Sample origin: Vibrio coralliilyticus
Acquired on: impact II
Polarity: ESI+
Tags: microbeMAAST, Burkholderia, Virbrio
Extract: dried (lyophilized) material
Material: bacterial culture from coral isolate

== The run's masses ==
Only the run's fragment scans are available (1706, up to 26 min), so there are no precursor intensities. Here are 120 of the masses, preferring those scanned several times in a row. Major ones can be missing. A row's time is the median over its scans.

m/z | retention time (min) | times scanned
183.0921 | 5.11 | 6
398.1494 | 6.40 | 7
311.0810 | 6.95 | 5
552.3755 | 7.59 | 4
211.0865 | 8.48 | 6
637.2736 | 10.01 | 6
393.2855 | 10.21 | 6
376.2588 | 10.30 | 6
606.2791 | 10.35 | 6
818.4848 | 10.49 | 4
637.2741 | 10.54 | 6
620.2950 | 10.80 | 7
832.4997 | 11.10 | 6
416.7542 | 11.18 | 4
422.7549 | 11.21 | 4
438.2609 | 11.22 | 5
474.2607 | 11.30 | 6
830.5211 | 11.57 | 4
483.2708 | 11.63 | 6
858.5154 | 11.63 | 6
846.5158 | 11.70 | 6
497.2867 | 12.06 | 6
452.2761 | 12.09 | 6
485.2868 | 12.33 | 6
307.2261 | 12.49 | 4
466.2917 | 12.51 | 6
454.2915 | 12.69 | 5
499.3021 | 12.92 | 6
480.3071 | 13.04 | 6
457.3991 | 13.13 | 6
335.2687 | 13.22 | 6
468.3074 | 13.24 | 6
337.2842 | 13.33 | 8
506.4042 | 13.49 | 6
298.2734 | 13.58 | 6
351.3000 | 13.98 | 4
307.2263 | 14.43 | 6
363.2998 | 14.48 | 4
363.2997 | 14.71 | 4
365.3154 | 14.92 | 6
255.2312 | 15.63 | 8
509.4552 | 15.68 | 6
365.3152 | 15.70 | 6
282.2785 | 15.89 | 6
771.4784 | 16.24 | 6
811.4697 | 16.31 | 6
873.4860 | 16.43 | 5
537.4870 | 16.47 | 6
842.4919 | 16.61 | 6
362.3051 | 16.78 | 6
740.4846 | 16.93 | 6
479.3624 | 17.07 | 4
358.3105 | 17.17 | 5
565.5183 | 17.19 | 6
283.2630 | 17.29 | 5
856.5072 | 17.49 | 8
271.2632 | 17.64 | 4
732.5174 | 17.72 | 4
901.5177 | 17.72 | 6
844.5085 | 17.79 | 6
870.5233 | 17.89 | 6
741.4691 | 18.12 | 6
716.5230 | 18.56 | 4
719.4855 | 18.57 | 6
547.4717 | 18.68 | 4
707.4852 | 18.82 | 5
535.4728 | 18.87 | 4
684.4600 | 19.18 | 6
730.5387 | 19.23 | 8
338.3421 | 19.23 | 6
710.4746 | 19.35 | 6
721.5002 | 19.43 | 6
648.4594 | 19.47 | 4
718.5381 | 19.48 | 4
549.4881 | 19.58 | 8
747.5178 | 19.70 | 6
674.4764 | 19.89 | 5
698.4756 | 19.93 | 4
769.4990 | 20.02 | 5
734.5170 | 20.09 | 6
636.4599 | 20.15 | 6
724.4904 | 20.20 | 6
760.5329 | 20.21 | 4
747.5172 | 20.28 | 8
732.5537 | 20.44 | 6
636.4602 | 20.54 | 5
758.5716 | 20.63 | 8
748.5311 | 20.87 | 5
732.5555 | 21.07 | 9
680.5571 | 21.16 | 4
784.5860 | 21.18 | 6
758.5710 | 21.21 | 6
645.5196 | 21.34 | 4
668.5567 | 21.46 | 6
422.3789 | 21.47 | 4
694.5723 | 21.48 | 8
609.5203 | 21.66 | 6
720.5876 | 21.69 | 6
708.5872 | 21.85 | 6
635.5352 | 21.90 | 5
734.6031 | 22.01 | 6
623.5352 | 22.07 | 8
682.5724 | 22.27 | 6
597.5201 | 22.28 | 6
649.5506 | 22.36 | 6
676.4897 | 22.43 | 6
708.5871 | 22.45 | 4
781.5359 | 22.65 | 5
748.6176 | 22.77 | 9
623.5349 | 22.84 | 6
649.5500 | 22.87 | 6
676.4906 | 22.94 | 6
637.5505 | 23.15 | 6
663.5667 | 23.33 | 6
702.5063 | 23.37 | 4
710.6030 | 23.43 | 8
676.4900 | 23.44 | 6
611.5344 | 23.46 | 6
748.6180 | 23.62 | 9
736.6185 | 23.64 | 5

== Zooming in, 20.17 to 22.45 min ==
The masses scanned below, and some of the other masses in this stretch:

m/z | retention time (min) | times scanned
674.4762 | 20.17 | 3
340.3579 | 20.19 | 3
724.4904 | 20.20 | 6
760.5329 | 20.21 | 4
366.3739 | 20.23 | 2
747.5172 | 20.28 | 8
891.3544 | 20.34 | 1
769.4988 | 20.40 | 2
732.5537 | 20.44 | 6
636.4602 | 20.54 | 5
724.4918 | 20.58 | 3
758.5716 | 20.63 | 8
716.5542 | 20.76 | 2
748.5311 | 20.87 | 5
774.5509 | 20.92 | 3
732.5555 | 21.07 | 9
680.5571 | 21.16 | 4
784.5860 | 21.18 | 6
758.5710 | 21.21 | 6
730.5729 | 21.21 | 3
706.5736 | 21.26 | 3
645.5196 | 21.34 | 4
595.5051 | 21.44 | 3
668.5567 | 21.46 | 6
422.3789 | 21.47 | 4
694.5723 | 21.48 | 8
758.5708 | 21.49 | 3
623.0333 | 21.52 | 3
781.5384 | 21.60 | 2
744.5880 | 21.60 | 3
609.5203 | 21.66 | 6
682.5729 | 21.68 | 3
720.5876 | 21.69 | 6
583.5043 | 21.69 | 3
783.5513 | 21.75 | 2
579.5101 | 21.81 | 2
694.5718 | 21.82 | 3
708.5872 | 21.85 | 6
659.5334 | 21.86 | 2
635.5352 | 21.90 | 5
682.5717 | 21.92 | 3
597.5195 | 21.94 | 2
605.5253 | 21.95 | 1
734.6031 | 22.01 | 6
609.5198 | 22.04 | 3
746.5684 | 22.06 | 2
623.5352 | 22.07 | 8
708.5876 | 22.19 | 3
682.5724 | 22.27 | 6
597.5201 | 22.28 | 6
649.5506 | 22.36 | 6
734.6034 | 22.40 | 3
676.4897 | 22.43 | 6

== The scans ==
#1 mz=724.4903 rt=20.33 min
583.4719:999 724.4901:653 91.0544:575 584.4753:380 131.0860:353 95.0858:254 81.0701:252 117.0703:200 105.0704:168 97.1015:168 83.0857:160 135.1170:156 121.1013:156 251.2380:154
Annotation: Level 3: PE 35:5 | C40H70NO8P | [M+H]+.
Peak formulas, by exact mass:
724.4901 C40H71NO8P+ precursor
583.4719 C38H63O4+
251.2380 C17H31O+
135.1170 C10H15+
131.0860 C10H11+
121.1013 C9H13+
117.0703 C9H9+
105.0704 C8H9+
97.1015 C7H13+
95.0858 C7H11+
91.0544 C7H7+
83.0857 C6H11+
81.0701 C6H9+

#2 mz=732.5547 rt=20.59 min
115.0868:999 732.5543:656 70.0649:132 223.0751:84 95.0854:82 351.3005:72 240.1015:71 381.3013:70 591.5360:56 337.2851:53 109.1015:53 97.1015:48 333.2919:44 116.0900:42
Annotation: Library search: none. No formula scored well. Low-mass fragments fit 115.0868 C5H11N2O+, 109.1015 C8H13+, 95.0854 C7H11+, 70.0649 C4H8N+.

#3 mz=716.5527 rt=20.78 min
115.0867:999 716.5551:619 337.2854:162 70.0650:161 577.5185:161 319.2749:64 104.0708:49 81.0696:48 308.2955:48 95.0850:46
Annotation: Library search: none. No formula scored well. Low-mass fragments fit 115.0867 C5H11N2O+, 70.0650 C4H8N+.

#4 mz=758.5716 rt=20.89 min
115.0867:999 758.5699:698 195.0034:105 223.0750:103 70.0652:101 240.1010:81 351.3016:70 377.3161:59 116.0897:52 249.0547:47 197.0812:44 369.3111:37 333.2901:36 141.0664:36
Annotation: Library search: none. Candidate ion formulas, none certain: C41H80N3O7S+, score 0.09. Low-mass fragments fit 115.0867 C5H11N2O+, 70.0652 C4H8N+.

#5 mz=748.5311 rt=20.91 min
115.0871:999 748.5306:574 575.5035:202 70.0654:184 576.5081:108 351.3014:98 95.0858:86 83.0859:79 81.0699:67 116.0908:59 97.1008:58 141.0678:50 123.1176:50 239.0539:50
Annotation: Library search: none. No formula scored well. Low-mass fragments fit 123.1176 C9H15+, 115.0871 C5H11N2O+, 97.1008 C7H13+, 95.0858 C7H11+, 83.0859 C6H11+, 81.0699 C6H9+, 70.0654 C4H8N+.

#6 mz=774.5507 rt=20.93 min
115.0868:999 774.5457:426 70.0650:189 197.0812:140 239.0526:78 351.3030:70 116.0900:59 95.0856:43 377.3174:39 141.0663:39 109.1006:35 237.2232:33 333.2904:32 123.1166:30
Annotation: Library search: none. No formula scored well. Low-mass fragments fit 115.0868 C5H11N2O+, 70.0650 C4H8N+.

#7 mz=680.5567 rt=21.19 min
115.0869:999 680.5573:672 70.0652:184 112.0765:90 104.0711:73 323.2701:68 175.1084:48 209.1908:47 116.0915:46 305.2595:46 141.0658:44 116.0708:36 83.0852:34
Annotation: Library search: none. No formula scored well. Low-mass fragments fit 115.0869 C5H11N2O+, 112.0765 C6H10NO+, 104.0711 C4H10NO2+, 70.0652 C4H8N+.

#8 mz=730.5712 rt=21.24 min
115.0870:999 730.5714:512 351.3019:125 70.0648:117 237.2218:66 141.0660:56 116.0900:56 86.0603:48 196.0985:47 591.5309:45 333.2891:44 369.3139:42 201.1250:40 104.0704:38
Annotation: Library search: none. No formula scored well. Low-mass fragments fit 115.0870 C5H11N2O+, 70.0648 C4H8N+.

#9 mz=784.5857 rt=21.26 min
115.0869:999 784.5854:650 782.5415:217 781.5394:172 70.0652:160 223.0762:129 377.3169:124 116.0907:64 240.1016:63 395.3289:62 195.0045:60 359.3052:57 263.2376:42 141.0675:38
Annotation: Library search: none. No formula scored well. Low-mass fragments fit 115.0869 C5H11N2O+, 70.0652 C4H8N+.

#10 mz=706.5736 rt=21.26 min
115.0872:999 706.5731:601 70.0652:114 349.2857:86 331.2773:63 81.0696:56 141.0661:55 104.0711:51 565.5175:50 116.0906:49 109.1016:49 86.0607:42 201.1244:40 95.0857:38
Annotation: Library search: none. No formula scored well. Low-mass fragments fit 115.0872 C5H11N2O+, 104.0711 C4H10NO2+, 81.0696 C6H9+, 70.0652 C4H8N+.

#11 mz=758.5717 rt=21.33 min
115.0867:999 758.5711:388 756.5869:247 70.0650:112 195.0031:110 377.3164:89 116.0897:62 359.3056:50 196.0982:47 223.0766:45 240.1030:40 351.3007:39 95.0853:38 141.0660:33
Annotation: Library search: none. No formula scored well. Low-mass fragments fit 115.0867 C5H11N2O+, 70.0650 C4H8N+.

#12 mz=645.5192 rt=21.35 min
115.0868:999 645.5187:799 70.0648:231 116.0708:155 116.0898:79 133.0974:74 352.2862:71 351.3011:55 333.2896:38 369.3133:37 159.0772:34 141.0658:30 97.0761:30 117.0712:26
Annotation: [M+H]+ of C39H68N2O5; a weak lead is CCC=CCC=CCC=CCC=CCCCCC(=O)OC(CCCCCCCC)CCCCCCC(=O)NC(CCCN)C(=O)O or something close to it. (p = 0.56). Class: Carboxylic acids and derivatives.
Peak formulas, by exact mass:
645.5187 C39H69N2O5+ precursor
352.2862 C21H38NO3+
351.3011 C21H39N2O2+
133.0974 C5H13N2O2+
116.0708 C5H10NO2+
115.0868 C5H11N2O+
70.0648 C4H8N+

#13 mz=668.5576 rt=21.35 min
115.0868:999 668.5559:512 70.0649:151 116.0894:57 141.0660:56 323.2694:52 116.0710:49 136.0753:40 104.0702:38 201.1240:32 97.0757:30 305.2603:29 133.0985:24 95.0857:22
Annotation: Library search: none. No formula scored well. Low-mass fragments fit 115.0868 C5H11N2O+, 70.0649 C4H8N+.

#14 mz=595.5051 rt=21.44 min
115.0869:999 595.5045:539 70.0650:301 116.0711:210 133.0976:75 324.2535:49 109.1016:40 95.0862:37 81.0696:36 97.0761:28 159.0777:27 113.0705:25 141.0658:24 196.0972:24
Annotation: Ion C35H67N2O5+, likely [M+H]+ of C35H66N2O5; structure open. (p = 0.98). Class: Carboxylic acids and derivatives.
Peak formulas, by exact mass:
595.5045 C35H67N2O5+ precursor
324.2535 C19H34NO3+
133.0976 C5H13N2O2+
116.0711 C5H10NO2+
115.0869 C5H11N2O+
109.1016 C8H13+
70.0650 C4H8N+

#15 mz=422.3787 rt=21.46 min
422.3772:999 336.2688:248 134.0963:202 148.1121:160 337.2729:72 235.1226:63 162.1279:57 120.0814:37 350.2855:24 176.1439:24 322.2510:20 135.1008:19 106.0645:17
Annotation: Ion C30H48N+, likely [M+H]+ of C30H47N; structure open. (p = 0.72). Class: Benzene and substituted derivatives.
Peak formulas, by exact mass:
422.3772 C30H48N+ precursor
350.2855 C25H36N+ loss of C5H12
336.2688 C24H34N+ loss of C6H14
322.2510 C23H32N+
176.1439 C12H18N+
162.1279 C11H16N+
148.1121 C10H14N+
134.0963 C9H12N+
120.0814 C8H10N+
106.0645 C7H8N+

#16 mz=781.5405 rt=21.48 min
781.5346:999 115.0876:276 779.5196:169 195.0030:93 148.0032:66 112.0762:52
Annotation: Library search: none. No formula scored well. Low-mass fragments fit 115.0876 C5H11N2O+, 112.0762 C6H10NO+.

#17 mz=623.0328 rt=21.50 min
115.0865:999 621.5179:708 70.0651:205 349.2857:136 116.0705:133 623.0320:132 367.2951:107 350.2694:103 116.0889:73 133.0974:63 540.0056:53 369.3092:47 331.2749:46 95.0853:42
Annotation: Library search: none. No formula scored well. Low-mass fragments fit 116.0705 C5H10NO2+, 115.0865 C5H11N2O+, 70.0651 C4H8N+.

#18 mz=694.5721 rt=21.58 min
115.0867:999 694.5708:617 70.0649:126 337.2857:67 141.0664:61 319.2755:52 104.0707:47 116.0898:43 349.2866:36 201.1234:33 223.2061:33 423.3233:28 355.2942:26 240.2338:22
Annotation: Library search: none. Candidate ion formulas, none certain: C40H76N3O6+, score 0.33. Low-mass fragments fit 115.0867 C5H11N2O+, 70.0649 C4H8N+.

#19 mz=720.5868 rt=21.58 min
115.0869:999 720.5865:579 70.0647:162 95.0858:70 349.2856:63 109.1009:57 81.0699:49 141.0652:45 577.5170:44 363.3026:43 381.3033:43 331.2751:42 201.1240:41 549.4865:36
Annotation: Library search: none. No formula scored well. Low-mass fragments fit 115.0869 C5H11N2O+, 109.1009 C8H13+, 95.0858 C7H11+, 70.0647 C4H8N+.

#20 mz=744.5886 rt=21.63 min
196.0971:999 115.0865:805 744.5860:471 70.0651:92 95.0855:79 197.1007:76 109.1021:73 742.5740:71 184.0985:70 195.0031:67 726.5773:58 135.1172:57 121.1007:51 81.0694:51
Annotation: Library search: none. Candidate ion formulas, none certain: C44H78N3O6+, score 0.10. Low-mass fragments fit 135.1172 C10H15+, 121.1007 C9H13+, 115.0865 C5H11N2O+, 109.1021 C8H13+, 95.0855 C7H11+, 81.0694 C6H9+, 70.0651 C4H8N+.

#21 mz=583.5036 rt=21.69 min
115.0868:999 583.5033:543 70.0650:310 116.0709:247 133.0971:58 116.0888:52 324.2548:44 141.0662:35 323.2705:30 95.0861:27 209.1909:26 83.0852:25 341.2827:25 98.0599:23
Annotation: [M+H]+ of C34H66N2O5; a weak lead is CCCCCCCCCCCCCCC(=O)OC(CCCCCC)CCCCCCC(=O)NC(CCCN)C(=O)O or something close to it. (p = 0.53). Class: Carboxylic acids and derivatives.
Chance of each structure for C34H66N2O5 [M+H]+:
CCCCCCCCCCCCCCC(=O)OC(CCCCCC)CCCCCCC(=O)NC(CCCN)C(=O)O (0.15)
CCCCCCCCCCCC(CC(=O)NC(CCCN)C(=O)O)OC(=O)CCCCCCCCCCCC(C)C (in silico) (0.05)
none of these (0.80)
Peak formulas, by exact mass:
583.5033 C34H67N2O5+ precursor
324.2548 C19H34NO3+
133.0971 C5H13N2O2+
116.0709 C5H10NO2+
115.0868 C5H11N2O+
70.0650 C4H8N+

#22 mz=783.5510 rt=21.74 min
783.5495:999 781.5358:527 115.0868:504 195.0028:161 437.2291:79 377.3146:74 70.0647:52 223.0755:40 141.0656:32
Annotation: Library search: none. No formula scored well. Low-mass fragments fit 141.0656 C6H9N2O2+, 115.0868 C5H11N2O+, 70.0647 C4H8N+.

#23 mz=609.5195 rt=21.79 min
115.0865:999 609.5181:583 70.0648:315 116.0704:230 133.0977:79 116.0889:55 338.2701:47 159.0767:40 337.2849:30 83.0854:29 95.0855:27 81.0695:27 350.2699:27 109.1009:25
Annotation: Ion C36H69N2O5+, likely [M+H]+ of C36H68N2O5; structure open. (p = 0.98). Class: Carboxylic acids and derivatives.
Chance of each structure for C36H68N2O5 [M+H]+:
CCCCCCC=CCCCCCCCC(=O)OC(CCCCCCC)CCCCCCC(=O)NC(CCCN)C(=O)O (0.15)
CCCCCC=CCCCCCCCC(=O)OC(CCCCCCCC)CCCCCCC(=O)NC(CCCN)C(=O)O (0.04)
CCCCCCC=CCCCCCCCC(=O)OC(CCCCCCCCCCCC)CC(=O)NC(CCCN)C(=O)O (in silico) (0.04)
CCCCCCC=CCCCCCCCC(=O)OC(CCCCCCCC)CCCCCC(=O)NC(CCCN)C(=O)O (in silico) (0.03)
none of these (0.74)
Peak formulas, by exact mass:
609.5181 C36H69N2O5+ precursor
338.2701 C20H36NO3+
133.0977 C5H13N2O2+
116.0704 C5H10NO2+
115.0865 C5H11N2O+
70.0648 C4H8N+

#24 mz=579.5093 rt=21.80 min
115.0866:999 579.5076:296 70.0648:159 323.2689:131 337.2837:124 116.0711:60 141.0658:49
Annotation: Composition C35H67N2O4+; not identified further. (p = 0.97). Class: Carboxylic acids and derivatives.
Peak formulas, by exact mass:
579.5076 C35H67N2O4+ precursor
337.2837 C20H37N2O2+
323.2689 C19H35N2O2+
141.0658 C6H9N2O2+
116.0711 C5H10NO2+
115.0866 C5H11N2O+
70.0648 C4H8N+

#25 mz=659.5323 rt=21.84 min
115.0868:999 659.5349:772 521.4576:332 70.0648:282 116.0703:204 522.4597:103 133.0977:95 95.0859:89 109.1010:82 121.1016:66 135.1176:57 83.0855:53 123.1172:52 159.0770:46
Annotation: [M+H]+ of C40H70N2O5; a weak lead is CCC=CCC=CCC=CCC=CCCCCCCCCCCC(=O)OC(CCCC)CCCCCC(=O)NC(CCCN)C(=O)O or something close to it. (p = 0.51).
Chance of each structure for C40H70N2O5 [M+H]+:
CCC=CCC=CCC=CCC=CCCCCCCCCCCC(=O)OC(CCCC)CCCCCC(=O)NC(CCCN)C(=O)O (0.11)
CCC=CCC=CCC=CCC=CCCC(=O)OC(CCCCCCCCCC)CCCCCCCC(=O)NC(CCCN)C(=O)O (0.08)
CCC=CCC=CC(C=CCCCCCC(=O)NC(CCCN)C(=O)O)OC(=O)CCCCCCCC=CCCCCCCCCC (0.07)
CCC=CCC=CCC=CCCCCCC(=O)OC(C=CCCCCCCCCC)CCCCCCC(=O)NC(CCCN)C(=O)O (0.03)
CCCCC=CCC=CCCCCCCCC(=O)OC(C=CCC=CCCCCC)CCCCCCC(=O)NC(CCCN)C(=O)O (0.03)
none of these (0.68)
Peak formulas, by exact mass:
659.5349 C40H71N2O5+ precursor
521.4576 C33H61O4+
159.0770 C6H11N2O3+
135.1176 C10H15+
133.0977 C5H13N2O2+
123.1172 C9H15+
121.1016 C9H13+
116.0703 C5H10NO2+
115.0868 C5H11N2O+
109.1010 C8H13+
95.0859 C7H11+
83.0855 C6H11+
70.0648 C4H8N+

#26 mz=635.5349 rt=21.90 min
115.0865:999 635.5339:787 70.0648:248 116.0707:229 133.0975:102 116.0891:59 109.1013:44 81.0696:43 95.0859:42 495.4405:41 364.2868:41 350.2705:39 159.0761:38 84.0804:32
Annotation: Tentative composition C38H71N2O5+. (p = 0.69).
Chance of each structure for C38H70N2O5 [M+H]+:
CCCCCC=CCC=CCCCCCCCCCCCC(=O)OC(CCCC)CCCCCC(=O)NC(CCCN)C(=O)O (0.06)
CCCCCCC=CCC=CCCCCCCCC(=O)OC(CCCCCC)CCCCCCC(=O)NC(CCCN)C(=O)O (0.04)
CCCCCC=CCC=CCCCCCCCCCC(=O)OC(CCCCCC)CCCCCC(=O)NC(CCCN)C(=O)O (0.04)
CCCCCCC=CCC=CCCCCCCCCCC(=O)OC(CCCCC)CCCCCC(=O)NC(CCCN)C(=O)O (0.04)
none of these (0.82)
Peak formulas, by exact mass:
635.5339 C38H71N2O5+ precursor
495.4405 C31H59O4+
364.2868 C22H38NO3+
133.0975 C5H13N2O2+
116.0707 C5H10NO2+
115.0865 C5H11N2O+
109.1013 C8H13+
95.0859 C7H11+
81.0696 C6H9+
70.0648 C4H8N+

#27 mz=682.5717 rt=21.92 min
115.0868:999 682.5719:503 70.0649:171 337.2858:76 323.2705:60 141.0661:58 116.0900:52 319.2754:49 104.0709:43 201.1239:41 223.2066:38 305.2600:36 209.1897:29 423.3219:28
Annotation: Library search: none. Candidate ion formulas, none certain: C39H76N3O6+, score 0.41. Low-mass fragments fit 115.0868 C5H11N2O+, 70.0649 C4H8N+.

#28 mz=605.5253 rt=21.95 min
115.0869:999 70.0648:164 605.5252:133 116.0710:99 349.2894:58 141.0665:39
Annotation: Composition C37H69N2O4+; not identified further. This ion alone may not settle the call. (p = 0.95).
Peak formulas, by exact mass:
605.5252 C37H69N2O4+ precursor
116.0710 C5H10NO2+
115.0869 C5H11N2O+
70.0648 C4H8N+

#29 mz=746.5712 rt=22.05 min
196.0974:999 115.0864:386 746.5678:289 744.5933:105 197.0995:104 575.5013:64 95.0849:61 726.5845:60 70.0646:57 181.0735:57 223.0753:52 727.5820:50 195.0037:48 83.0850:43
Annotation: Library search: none. No formula scored well. Low-mass fragments fit 115.0864 C5H11N2O+, 95.0849 C7H11+, 70.0646 C4H8N+.

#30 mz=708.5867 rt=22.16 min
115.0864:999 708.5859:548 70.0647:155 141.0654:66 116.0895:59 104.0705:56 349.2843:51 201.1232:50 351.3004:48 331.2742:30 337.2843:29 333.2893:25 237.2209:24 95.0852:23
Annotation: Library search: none. Candidate ion formulas, none certain: C41H78N3O6+, score 0.31. Low-mass fragments fit 141.0654 C6H9N2O2+, 115.0864 C5H11N2O+, 104.0705 C4H10NO2+, 70.0647 C4H8N+.

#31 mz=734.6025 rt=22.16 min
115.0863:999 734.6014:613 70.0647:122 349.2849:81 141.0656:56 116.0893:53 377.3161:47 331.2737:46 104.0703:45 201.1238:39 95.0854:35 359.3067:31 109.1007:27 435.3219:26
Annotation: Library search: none. No formula scored well. Low-mass fragments fit 141.0656 C6H9N2O2+, 115.0863 C5H11N2O+, 70.0647 C4H8N+.

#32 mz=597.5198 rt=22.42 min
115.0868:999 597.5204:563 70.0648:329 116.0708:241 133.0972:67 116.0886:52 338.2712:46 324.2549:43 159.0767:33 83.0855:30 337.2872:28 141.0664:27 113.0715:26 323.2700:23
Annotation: Ion C35H69N2O5+, likely [M+H]+ of C35H68N2O5; structure open. (p = 0.99). Class: Carboxylic acids and derivatives.
Chance of each structure for C35H68N2O5 [M+H]+:
CCCCCCCCCCCCCCCC(=O)OC(CCCCCCCCCCC)CC(=O)NC(CCCN)C(=O)O (in silico) (0.17)
CCCCCCCCCCCCCCCC(=O)OC(CCCCCC)CCCCCCC(=O)NC(CCCN)C(=O)O (0.13)
none of these (0.70)
Peak formulas, by exact mass:
597.5204 C35H69N2O5+ precursor
324.2549 C19H34NO3+
133.0972 C5H13N2O2+
116.0708 C5H10NO2+
115.0868 C5H11N2O+
70.0648 C4H8N+

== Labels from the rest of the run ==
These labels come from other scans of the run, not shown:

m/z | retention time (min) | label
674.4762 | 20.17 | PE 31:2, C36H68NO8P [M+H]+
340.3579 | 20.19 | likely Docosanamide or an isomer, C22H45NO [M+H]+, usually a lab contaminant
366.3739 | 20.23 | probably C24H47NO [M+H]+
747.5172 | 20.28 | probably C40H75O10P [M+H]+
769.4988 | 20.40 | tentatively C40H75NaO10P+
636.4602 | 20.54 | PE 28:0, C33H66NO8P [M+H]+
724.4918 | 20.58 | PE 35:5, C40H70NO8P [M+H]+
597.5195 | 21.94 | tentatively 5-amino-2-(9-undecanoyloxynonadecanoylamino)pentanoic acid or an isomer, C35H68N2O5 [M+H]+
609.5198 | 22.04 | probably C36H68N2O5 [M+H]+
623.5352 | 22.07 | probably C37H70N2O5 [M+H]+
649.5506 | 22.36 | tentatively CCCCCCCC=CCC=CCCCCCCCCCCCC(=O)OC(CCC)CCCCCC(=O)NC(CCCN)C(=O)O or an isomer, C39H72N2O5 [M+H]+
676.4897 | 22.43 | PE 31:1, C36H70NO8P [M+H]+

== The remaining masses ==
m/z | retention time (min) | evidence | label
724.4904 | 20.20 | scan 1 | PE 35:5, C40H70NO8P [M+H]+
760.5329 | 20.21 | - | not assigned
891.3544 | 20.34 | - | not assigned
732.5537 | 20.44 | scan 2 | not assigned
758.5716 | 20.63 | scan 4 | not assigned
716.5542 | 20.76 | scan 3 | not assigned
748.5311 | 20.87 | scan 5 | not assigned
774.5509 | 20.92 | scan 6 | not assigned
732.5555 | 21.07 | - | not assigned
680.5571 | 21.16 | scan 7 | not assigned
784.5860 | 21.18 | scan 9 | not assigned
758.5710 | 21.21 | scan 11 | not assigned
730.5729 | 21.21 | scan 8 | not assigned
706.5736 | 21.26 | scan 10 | not assigned
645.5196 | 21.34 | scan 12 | tentatively CCC=CCC=CCC=CCC=CCCCCC(=O)OC(CCCCCCCC)CCCCCCC(=O)NC(CCCN)C(=O)O or an isomer, C39H68N2O5 [M+H]+
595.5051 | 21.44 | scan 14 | probably C35H66N2O5 [M+H]+
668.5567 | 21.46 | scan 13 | not assigned
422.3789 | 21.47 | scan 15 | probably C30H47N [M+H]+
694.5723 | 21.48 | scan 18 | not assigned
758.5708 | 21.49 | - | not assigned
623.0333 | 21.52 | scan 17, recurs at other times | not assigned (perhaps background, or a peak's tail)
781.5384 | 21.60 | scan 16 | not assigned
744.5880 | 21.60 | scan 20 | not assigned
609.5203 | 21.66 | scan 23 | probably C36H68N2O5 [M+H]+
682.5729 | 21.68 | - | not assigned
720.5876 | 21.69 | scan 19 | not assigned
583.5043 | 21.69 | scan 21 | tentatively CCCCCCCCCCCCCCC(=O)OC(CCCCCC)CCCCCCC(=O)NC(CCCN)C(=O)O or an isomer, C34H66N2O5 [M+H]+
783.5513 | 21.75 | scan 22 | not assigned
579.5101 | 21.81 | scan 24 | C35H67N2O4+
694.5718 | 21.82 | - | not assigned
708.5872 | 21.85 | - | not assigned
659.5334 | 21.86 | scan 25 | tentatively CCC=CCC=CCC=CCC=CCCCCCCCCCCC(=O)OC(CCCC)CCCCCC(=O)NC(CCCN)C(=O)O or an isomer, C40H70N2O5 [M+H]+
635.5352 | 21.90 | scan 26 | tentatively C38H71N2O5+
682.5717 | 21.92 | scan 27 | not assigned
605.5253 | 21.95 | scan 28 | probably C37H69N2O4+
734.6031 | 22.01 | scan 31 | not assigned
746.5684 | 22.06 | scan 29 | not assigned
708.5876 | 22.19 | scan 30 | not assigned
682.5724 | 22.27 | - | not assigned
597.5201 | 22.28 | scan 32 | probably C35H68N2O5 [M+H]+
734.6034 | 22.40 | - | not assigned